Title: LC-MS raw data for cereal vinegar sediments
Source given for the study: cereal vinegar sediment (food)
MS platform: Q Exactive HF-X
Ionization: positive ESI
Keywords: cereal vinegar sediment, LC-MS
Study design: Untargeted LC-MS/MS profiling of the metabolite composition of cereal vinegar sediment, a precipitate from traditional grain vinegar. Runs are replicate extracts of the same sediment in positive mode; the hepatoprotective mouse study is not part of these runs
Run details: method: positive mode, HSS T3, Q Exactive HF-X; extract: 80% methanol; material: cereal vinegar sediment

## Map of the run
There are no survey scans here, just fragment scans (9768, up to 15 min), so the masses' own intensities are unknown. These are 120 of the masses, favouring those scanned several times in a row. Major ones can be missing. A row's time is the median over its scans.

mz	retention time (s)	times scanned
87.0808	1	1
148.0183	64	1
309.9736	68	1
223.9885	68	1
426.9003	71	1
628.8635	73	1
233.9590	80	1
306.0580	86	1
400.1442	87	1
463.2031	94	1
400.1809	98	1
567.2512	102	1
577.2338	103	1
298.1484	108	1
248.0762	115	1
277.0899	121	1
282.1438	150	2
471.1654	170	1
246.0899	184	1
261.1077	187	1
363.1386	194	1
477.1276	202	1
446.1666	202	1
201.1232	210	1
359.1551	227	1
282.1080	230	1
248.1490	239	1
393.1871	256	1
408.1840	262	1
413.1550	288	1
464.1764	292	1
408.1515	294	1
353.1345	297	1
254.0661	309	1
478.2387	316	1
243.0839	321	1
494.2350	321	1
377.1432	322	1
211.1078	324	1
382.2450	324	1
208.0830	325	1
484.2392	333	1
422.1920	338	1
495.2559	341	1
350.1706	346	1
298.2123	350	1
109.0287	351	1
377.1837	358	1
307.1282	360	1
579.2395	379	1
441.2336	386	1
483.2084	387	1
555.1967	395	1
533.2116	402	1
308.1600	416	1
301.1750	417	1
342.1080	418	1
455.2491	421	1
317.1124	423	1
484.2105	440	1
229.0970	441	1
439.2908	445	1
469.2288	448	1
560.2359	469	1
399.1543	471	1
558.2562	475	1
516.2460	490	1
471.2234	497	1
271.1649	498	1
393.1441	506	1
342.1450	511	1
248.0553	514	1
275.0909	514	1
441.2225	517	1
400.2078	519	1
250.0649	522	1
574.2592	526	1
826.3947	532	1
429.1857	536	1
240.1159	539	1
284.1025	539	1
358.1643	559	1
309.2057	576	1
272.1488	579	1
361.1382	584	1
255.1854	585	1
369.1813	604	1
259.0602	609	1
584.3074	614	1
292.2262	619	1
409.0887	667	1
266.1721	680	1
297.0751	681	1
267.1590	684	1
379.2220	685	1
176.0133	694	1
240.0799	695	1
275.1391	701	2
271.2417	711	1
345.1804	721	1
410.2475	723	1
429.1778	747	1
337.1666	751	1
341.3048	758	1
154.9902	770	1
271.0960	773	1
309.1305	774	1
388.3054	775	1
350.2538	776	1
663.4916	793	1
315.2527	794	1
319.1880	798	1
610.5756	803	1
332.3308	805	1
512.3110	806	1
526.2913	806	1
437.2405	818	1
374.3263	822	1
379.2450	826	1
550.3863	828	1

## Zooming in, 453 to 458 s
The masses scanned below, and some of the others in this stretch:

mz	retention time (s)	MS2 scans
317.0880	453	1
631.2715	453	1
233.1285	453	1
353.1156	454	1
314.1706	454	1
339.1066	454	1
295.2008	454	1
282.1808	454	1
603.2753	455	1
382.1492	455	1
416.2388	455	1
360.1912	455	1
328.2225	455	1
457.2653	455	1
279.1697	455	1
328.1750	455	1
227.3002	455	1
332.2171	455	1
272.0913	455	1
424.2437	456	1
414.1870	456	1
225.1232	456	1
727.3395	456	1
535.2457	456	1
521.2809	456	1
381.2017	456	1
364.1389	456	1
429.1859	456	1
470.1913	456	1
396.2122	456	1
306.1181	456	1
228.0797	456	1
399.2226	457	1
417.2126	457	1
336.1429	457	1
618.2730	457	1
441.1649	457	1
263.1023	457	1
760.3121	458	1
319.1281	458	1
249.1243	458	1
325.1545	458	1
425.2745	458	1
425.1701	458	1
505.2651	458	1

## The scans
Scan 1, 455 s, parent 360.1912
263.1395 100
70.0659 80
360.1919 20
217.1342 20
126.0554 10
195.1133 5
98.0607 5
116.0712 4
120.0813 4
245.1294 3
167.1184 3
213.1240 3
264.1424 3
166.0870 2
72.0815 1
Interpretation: Tentatively Pro-Pro-Phe, O=C(O)C(Cc1ccccc1)NC(=O)C1CCCN1C(=O)C1CCCN1 or a related isomer (C19H25N3O4, [M+H]+). Class: Polypeptides.
Fragment ions: 70.0659 C4H8N+; 98.0607 C5H8NO+; 116.0712 C5H10NO2+; 126.0554 C6H8NO2+; 195.1133 C10H15N2O2+; 217.1342 C13H17N2O+; 263.1395 C14H19N2O3+; 360.1919 C19H26N3O4+ precursor
Chance of each structure for C19H25N3O4 [M+H]+: Pro-Pro-Phe, O=C(O)C(Cc1ccccc1)NC(=O)C1CCCN1C(=O)C1CCCN1, p=0.35; Pro-Phe-Pro, O=C(NC(Cc1ccccc1)C(=O)N1CCCC1C(=O)O)C1CCCN1, p=0.04; something else, p=0.61

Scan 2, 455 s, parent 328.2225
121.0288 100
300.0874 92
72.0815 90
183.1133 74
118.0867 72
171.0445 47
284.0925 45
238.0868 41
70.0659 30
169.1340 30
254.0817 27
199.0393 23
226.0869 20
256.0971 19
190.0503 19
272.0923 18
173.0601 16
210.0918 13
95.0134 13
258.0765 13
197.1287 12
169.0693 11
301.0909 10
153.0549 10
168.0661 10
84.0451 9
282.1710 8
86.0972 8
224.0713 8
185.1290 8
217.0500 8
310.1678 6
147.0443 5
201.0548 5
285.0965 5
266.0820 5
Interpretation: Ion formula probably C16H30N3O4+.
Fragment ions: 70.0659 C4H8N+; 72.0815 C4H10N+; 84.0451 C4H6NO+; 86.0972 C5H12N+; 95.0134 C5H3O2+; 118.0867 C5H12NO2+; 121.0288 C7H5O2+; 147.0443 C9H7O2+; 153.0549 C8H9O3+; 168.0661 C8H10NO3+; 169.1340 C9H17N2O+; 171.0445 C11H7O2+; 173.0601 C11H9O2+; 183.1133 C9H15N2O2+; 185.1290 C9H17N2O2+; 197.1287 C10H17N2O2+; 282.1710 C15H24NO4+

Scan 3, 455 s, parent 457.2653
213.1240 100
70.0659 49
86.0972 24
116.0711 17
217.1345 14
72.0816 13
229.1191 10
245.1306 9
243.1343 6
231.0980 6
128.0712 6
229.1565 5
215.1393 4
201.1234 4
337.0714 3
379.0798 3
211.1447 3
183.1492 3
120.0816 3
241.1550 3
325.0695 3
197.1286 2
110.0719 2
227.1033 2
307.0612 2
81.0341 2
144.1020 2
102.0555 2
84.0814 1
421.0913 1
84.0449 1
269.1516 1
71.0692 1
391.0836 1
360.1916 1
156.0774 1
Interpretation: Ion C21H37N4O7+, likely [M+H]+ of C21H36N4O7; structure open.
Fragment ions: 70.0659 C4H8N+; 72.0816 C4H10N+; 86.0972 C5H12N+; 116.0711 C5H10NO2+; 128.0712 C6H10NO2+; 213.1240 C10H17N2O3+; 215.1393 C10H19N2O3+; 217.1345 C13H17N2O+; 229.1191 C10H17N2O4+; 229.1565 C11H21N2O3+; 231.0980 C9H15N2O5+; 243.1343 C11H19N2O4+

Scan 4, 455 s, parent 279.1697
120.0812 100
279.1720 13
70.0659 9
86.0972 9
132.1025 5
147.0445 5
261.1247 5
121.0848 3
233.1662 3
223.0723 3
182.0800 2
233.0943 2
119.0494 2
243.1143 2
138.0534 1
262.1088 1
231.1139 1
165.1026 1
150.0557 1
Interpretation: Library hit: H-Phe-Leu-OH; C15H22N2O3; [M+H]+; CC(C)CC(NC(=O)C(N)Cc1ccccc1)C(=O)O. The isomer Phenylalanylisoleucine (CCC(C)C(NC(=O)C(N)Cc1ccccc1)C(=O)O) fits about as well. Compound class: Organic acids and derivatives / Carboxylic acids and derivatives.
Fragment ions: 70.0659 C4H8N+; 86.0972 C5H12N+; 120.0812 C8H10N+; 132.1025 C6H14NO2+; 233.1662 C14H21N2O+; 279.1720 C15H23N2O3+ precursor

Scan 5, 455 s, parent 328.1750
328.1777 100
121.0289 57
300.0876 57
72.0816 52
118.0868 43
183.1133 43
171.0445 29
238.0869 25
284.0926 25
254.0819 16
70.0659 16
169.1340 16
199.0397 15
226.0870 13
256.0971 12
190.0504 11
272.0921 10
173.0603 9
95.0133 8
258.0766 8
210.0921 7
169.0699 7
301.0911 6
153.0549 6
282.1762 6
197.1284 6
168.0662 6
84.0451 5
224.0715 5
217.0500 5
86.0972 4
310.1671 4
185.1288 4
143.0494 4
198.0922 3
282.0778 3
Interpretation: Reads as calcium adduct ion (CaC10H30N3O6+).

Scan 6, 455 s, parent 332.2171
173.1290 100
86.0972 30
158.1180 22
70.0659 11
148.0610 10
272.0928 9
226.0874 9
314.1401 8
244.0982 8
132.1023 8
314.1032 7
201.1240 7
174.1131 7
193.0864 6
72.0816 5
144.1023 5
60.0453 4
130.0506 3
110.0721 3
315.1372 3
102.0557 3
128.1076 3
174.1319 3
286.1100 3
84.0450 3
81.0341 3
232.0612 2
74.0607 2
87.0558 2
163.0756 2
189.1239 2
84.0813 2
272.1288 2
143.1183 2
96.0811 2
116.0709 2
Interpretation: Ion C15H30N3O5+, likely [M+H]+ of C15H29N3O5; structure open.
Fragment ions: 60.0453 C2H6NO+; 70.0659 C4H8N+; 72.0816 C4H10N+; 86.0972 C5H12N+; 132.1023 C6H14NO2+; 144.1023 C7H14NO2+; 148.0610 C5H10NO4+; 158.1180 C8H16NO2+; 173.1290 C8H17N2O2+; 174.1131 C8H16NO3+; 201.1240 C9H17N2O3+

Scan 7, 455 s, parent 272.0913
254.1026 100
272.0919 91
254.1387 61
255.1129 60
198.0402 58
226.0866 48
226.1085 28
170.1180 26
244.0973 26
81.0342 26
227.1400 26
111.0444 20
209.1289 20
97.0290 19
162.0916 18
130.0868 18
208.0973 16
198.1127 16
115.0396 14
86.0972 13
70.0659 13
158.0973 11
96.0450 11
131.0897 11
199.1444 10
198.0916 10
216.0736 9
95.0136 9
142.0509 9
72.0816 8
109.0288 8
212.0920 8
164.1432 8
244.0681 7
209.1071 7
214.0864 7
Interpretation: Ion formula probably C15H14NO4+. Another ion of the same compound would help confirm this. Much of the strong signal is not assigned to this ion.

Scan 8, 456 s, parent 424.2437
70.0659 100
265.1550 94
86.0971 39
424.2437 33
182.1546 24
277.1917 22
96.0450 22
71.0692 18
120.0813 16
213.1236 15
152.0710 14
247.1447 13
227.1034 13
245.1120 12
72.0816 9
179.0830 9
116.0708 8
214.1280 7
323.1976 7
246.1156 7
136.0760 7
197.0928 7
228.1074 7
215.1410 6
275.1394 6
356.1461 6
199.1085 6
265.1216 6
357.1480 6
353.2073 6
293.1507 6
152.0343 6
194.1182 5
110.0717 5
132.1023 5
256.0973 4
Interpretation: Ion formula probably C21H34N3O6+.
Fragment ions: 70.0659 C4H8N+; 72.0816 C4H10N+; 86.0971 C5H12N+; 96.0450 C5H6NO+; 110.0717 C5H8N3+; 116.0708 C5H10NO2+; 120.0813 C8H10N+; 132.1023 C6H14NO2+; 136.0760 C8H10NO+; 152.0343 C7H6NO3+; 152.0710 C8H10NO2+; 179.0830 C9H11N2O2+; 182.1546 C11H20NO+; 194.1182 C11H16NO2+; 197.0928 C9H13N2O3+; 199.1085 C9H15N2O3+; 213.1236 C10H17N2O3+; 227.1034 C10H15N2O4+; 247.1447 C14H19N2O2+; 265.1550 C14H21N2O3+; 275.1394 C15H19N2O3+; 277.1917 C16H25N2O2+; 293.1507 C15H21N2O4+; 323.1976 C17H27N2O4+; 424.2437 C21H34N3O6+ precursor

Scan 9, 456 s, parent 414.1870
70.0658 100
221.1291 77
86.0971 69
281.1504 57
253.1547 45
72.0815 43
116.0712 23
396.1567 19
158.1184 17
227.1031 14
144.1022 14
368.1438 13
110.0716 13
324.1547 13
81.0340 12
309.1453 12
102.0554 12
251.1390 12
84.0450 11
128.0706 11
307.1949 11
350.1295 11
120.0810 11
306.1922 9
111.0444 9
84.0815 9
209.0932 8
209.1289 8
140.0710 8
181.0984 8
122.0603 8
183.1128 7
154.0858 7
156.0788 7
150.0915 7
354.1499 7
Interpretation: Fragments with one fitting formula: 158.1184 C8H16NO2+, 150.0915 C9H12NO+, 144.1022 C7H14NO2+, 140.0710 C7H10NO2+, 128.0706 C6H10NO2+, 122.0603 C7H8NO+, 120.0810 C8H10N+, 116.0712 C5H10NO2+, 111.0444 C6H7O2+, 110.0716 C5H8N3+, 102.0554 C4H8NO2+, 86.0971 C5H12N+, 84.0815 C5H10N+, 84.0450 C4H6NO+, 81.0340 C5H5O+, 72.0815 C4H10N+, 70.0658 C4H8N+. Candidate ion formulas, none certain: C18H28N3O8+, score 0.31. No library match.

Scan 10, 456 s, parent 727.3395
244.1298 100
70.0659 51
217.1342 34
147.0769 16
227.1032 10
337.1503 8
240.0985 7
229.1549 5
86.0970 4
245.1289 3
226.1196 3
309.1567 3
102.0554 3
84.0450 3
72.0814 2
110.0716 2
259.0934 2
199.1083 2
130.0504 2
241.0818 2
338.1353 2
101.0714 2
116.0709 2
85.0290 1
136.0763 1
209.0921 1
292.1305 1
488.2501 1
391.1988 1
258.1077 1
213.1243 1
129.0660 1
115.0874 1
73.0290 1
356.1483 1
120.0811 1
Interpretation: Fragments with one fitting formula: 147.0769 C5H11N2O3+, 70.0659 C4H8N+. Candidate ion formulas, none certain: C33H51N4O14+, score 0.09. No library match.

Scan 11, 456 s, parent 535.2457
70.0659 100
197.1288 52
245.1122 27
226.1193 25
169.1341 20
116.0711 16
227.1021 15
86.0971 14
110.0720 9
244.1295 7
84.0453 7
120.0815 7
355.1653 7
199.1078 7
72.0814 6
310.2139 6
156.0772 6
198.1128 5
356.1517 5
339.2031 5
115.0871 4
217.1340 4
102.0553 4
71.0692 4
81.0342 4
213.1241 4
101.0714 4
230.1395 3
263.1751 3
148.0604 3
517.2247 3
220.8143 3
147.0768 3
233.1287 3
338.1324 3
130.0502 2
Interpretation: Fragments with one fitting formula: 169.1341 C9H17N2O+, 156.0772 C6H10N3O2+, 120.0815 C8H10N+, 116.0711 C5H10NO2+, 110.0720 C5H8N3+, 86.0971 C5H12N+, 72.0814 C4H10N+, 70.0659 C4H8N+. No confident formula. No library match.

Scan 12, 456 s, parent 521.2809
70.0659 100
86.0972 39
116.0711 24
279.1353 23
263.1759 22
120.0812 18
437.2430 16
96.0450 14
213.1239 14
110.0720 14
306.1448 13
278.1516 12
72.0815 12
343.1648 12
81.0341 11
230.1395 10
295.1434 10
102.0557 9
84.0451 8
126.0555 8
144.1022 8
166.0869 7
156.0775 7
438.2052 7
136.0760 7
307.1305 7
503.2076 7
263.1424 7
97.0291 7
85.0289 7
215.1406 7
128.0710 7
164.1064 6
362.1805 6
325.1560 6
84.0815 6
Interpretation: Fragments with one fitting formula: 166.0869 C9H12NO2+, 156.0775 C6H10N3O2+, 144.1022 C7H14NO2+, 136.0760 C8H10NO+, 128.0710 C6H10NO2+, 126.0555 C6H8NO2+, 120.0812 C8H10N+, 116.0711 C5H10NO2+, 110.0720 C5H8N3+, 102.0557 C4H8NO2+, 97.0291 C5H5O2+, 96.0450 C5H6NO+, 86.0972 C5H12N+, 85.0289 C4H5O2+, 84.0815 C5H10N+, 84.0451 C4H6NO+, 81.0341 C5H5O+, 72.0815 C4H10N+, 70.0659 C4H8N+. Candidate ion formulas, none certain: C22H41N4O10+, score 0.15. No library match.

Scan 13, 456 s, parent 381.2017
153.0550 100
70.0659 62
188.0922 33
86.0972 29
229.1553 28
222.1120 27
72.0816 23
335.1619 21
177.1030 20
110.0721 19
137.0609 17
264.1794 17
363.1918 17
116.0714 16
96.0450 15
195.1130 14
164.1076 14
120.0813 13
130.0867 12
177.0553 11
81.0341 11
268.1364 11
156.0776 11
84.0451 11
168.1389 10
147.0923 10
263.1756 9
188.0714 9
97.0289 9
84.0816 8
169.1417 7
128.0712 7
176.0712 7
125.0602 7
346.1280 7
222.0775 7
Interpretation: Ion formula probably C19H29N2O6+.
Fragment ions: 70.0659 C4H8N+; 72.0816 C4H10N+; 81.0341 C5H5O+; 84.0451 C4H6NO+; 84.0816 C5H10N+; 86.0972 C5H12N+; 96.0450 C5H6NO+; 97.0289 C5H5O2+; 116.0714 C5H10NO2+; 120.0813 C8H10N+; 125.0602 C7H9O2+; 128.0712 C6H10NO2+; 130.0867 C6H12NO2+; 137.0609 C8H9O2+; 147.0923 C9H11N2+; 153.0550 C8H9O3+; 164.1076 C10H14NO+; 168.1389 C10H18NO+; 176.0712 C10H10NO2+; 177.0553 C10H9O3+; 177.1030 C10H13N2O+; 188.0714 C11H10NO2+; 188.0922 C8H14NO4+; 195.1130 C10H15N2O2+; 222.0775 C11H12NO4+; 229.1553 C11H21N2O3+; 263.1756 C15H23N2O2+; 335.1619 C17H23N2O5+; 363.1918 C19H27N2O5+

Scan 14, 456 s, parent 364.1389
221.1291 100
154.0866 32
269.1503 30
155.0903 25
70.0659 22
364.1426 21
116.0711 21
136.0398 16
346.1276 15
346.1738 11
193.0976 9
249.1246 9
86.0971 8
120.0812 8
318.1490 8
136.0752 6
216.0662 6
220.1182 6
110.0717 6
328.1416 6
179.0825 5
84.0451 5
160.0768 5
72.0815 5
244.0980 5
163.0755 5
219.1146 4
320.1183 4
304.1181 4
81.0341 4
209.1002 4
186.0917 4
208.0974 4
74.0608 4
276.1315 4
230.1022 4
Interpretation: Fragments with one fitting formula: 154.0866 C8H12NO2+, 120.0812 C8H10N+, 116.0711 C5H10NO2+, 110.0717 C5H8N3+, 86.0971 C5H12N+, 84.0451 C4H6NO+, 70.0659 C4H8N+. No confident formula. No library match.

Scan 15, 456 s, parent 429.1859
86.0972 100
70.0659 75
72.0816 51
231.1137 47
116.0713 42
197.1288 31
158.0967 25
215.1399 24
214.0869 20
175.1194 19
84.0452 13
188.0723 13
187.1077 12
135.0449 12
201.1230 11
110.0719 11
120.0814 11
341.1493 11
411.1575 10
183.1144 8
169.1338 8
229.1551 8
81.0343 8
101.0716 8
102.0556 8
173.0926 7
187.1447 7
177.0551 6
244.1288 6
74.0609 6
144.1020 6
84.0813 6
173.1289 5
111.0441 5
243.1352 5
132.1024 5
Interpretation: Fragments with one fitting formula: 173.1289 C8H17N2O2+, 173.0926 C7H13N2O3+, 169.1338 C9H17N2O+, 158.0967 C11H12N+, 144.1020 C7H14NO2+, 132.1024 C6H14NO2+, 120.0814 C8H10N+, 116.0713 C5H10NO2+, 111.0441 C6H7O2+, 110.0719 C5H8N3+, 102.0556 C4H8NO2+, 101.0716 C4H9N2O+, 86.0972 C5H12N+, 84.0813 C5H10N+, 84.0452 C4H6NO+, 81.0343 C5H5O+, 72.0816 C4H10N+, 70.0659 C4H8N+. No confident formula. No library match.

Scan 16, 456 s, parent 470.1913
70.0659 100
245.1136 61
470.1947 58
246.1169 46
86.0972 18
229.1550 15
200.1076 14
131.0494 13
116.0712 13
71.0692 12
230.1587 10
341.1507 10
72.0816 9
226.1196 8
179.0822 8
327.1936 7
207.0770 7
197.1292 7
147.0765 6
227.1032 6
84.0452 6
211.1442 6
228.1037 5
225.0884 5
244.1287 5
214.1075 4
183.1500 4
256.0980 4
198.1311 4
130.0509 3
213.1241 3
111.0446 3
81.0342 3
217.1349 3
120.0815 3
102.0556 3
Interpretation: Ion formula probably C24H28N3O7+. Another ion of the same compound would help confirm this.
Fragment ions: 70.0659 C4H8N+; 72.0816 C4H10N+; 84.0452 C4H6NO+; 86.0972 C5H12N+; 116.0712 C5H10NO2+; 131.0494 C9H7O+; 147.0765 C5H11N2O3+; 179.0822 C9H11N2O2+; 183.1500 C10H19N2O+; 197.1292 C10H17N2O2+; 200.1076 C13H14NO+; 207.0770 C10H11N2O3+; 211.1442 C11H19N2O2+; 214.1075 C10H16NO4+; 225.0884 C10H13N2O4+; 226.1196 C10H16N3O3+; 227.1032 C10H15N2O4+; 228.1037 C14H14NO2+; 229.1550 C11H21N2O3+; 245.1136 C10H17N2O5+; 246.1169 C17H14N2+•; 341.1507 C19H21N2O4+; 470.1947 C24H28N3O7+ precursor

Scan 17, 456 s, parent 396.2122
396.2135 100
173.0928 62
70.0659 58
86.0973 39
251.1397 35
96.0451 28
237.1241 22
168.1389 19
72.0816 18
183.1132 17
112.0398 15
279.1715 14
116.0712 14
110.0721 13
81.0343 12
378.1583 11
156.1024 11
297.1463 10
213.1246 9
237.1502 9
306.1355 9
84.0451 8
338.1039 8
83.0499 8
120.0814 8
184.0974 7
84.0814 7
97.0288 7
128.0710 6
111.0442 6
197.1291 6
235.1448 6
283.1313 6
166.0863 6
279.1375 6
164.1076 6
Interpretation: Fragments with one fitting formula: 173.0928 C7H13N2O3+, 168.1389 C10H18NO+, 164.1076 C10H14NO+, 156.1024 C8H14NO2+, 128.0710 C6H10NO2+, 120.0814 C8H10N+, 116.0712 C5H10NO2+, 112.0398 C5H6NO2+, 111.0442 C6H7O2+, 110.0721 C5H8N3+, 97.0288 C5H5O2+, 96.0451 C5H6NO+, 86.0973 C5H12N+, 84.0814 C5H10N+, 84.0451 C4H6NO+, 83.0499 C5H7O+, 81.0343 C5H5O+, 70.0659 C4H8N+. Candidate ion formulas, none certain: C19H30N3O6+, score 0.44. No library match.

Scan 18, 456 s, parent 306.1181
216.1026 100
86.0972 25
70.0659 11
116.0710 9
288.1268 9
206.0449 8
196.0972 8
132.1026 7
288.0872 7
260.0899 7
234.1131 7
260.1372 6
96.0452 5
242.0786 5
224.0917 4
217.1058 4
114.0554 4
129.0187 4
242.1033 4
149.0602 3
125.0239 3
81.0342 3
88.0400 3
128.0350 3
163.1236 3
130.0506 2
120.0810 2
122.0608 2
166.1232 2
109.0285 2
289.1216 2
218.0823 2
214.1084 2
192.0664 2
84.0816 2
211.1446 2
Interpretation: Fragments with one fitting formula: 132.1026 C6H14NO2+, 116.0710 C5H10NO2+, 96.0452 C5H6NO+, 86.0972 C5H12N+, 70.0659 C4H8N+. No confident formula. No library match.

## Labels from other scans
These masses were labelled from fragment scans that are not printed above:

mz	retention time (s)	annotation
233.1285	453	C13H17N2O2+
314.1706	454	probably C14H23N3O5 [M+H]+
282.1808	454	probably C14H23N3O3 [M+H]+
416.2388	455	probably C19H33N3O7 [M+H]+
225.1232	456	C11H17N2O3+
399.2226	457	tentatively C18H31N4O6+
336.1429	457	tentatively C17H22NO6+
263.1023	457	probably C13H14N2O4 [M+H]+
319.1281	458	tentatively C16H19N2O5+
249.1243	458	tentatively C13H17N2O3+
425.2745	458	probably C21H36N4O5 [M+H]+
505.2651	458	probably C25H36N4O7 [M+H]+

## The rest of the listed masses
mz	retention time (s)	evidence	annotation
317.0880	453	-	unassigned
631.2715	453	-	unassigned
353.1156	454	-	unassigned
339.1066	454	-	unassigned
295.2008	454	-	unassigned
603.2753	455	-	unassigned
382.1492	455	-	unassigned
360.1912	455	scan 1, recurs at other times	tentatively Pro-Pro-Phe or an isomer, C19H25N3O4 [M+H]+ (perhaps background, or a peak's tail)
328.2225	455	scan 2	tentatively C16H30N3O4+
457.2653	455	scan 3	probably C21H36N4O7 [M+H]+
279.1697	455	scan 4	putatively H-Phe-Leu-OH or an isomer, C15H22N2O3 [M+H]+
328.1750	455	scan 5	probably a calcium adduct ion
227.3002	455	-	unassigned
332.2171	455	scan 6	probably C15H29N3O5 [M+H]+
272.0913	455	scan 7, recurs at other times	tentatively C15H14NO4+ (the spectrum may be mixed) (perhaps background, or a peak's tail)
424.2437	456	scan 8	tentatively C21H34N3O6+
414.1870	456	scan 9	unassigned
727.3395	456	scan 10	unassigned
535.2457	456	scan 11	unassigned
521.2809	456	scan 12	unassigned
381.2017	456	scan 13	tentatively C19H29N2O6+
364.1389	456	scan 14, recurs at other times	unassigned (perhaps background, or a peak's tail)
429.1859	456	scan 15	unassigned
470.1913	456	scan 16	tentatively C24H28N3O7+
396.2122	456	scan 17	unassigned
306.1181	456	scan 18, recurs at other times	unassigned (perhaps background, or a peak's tail)
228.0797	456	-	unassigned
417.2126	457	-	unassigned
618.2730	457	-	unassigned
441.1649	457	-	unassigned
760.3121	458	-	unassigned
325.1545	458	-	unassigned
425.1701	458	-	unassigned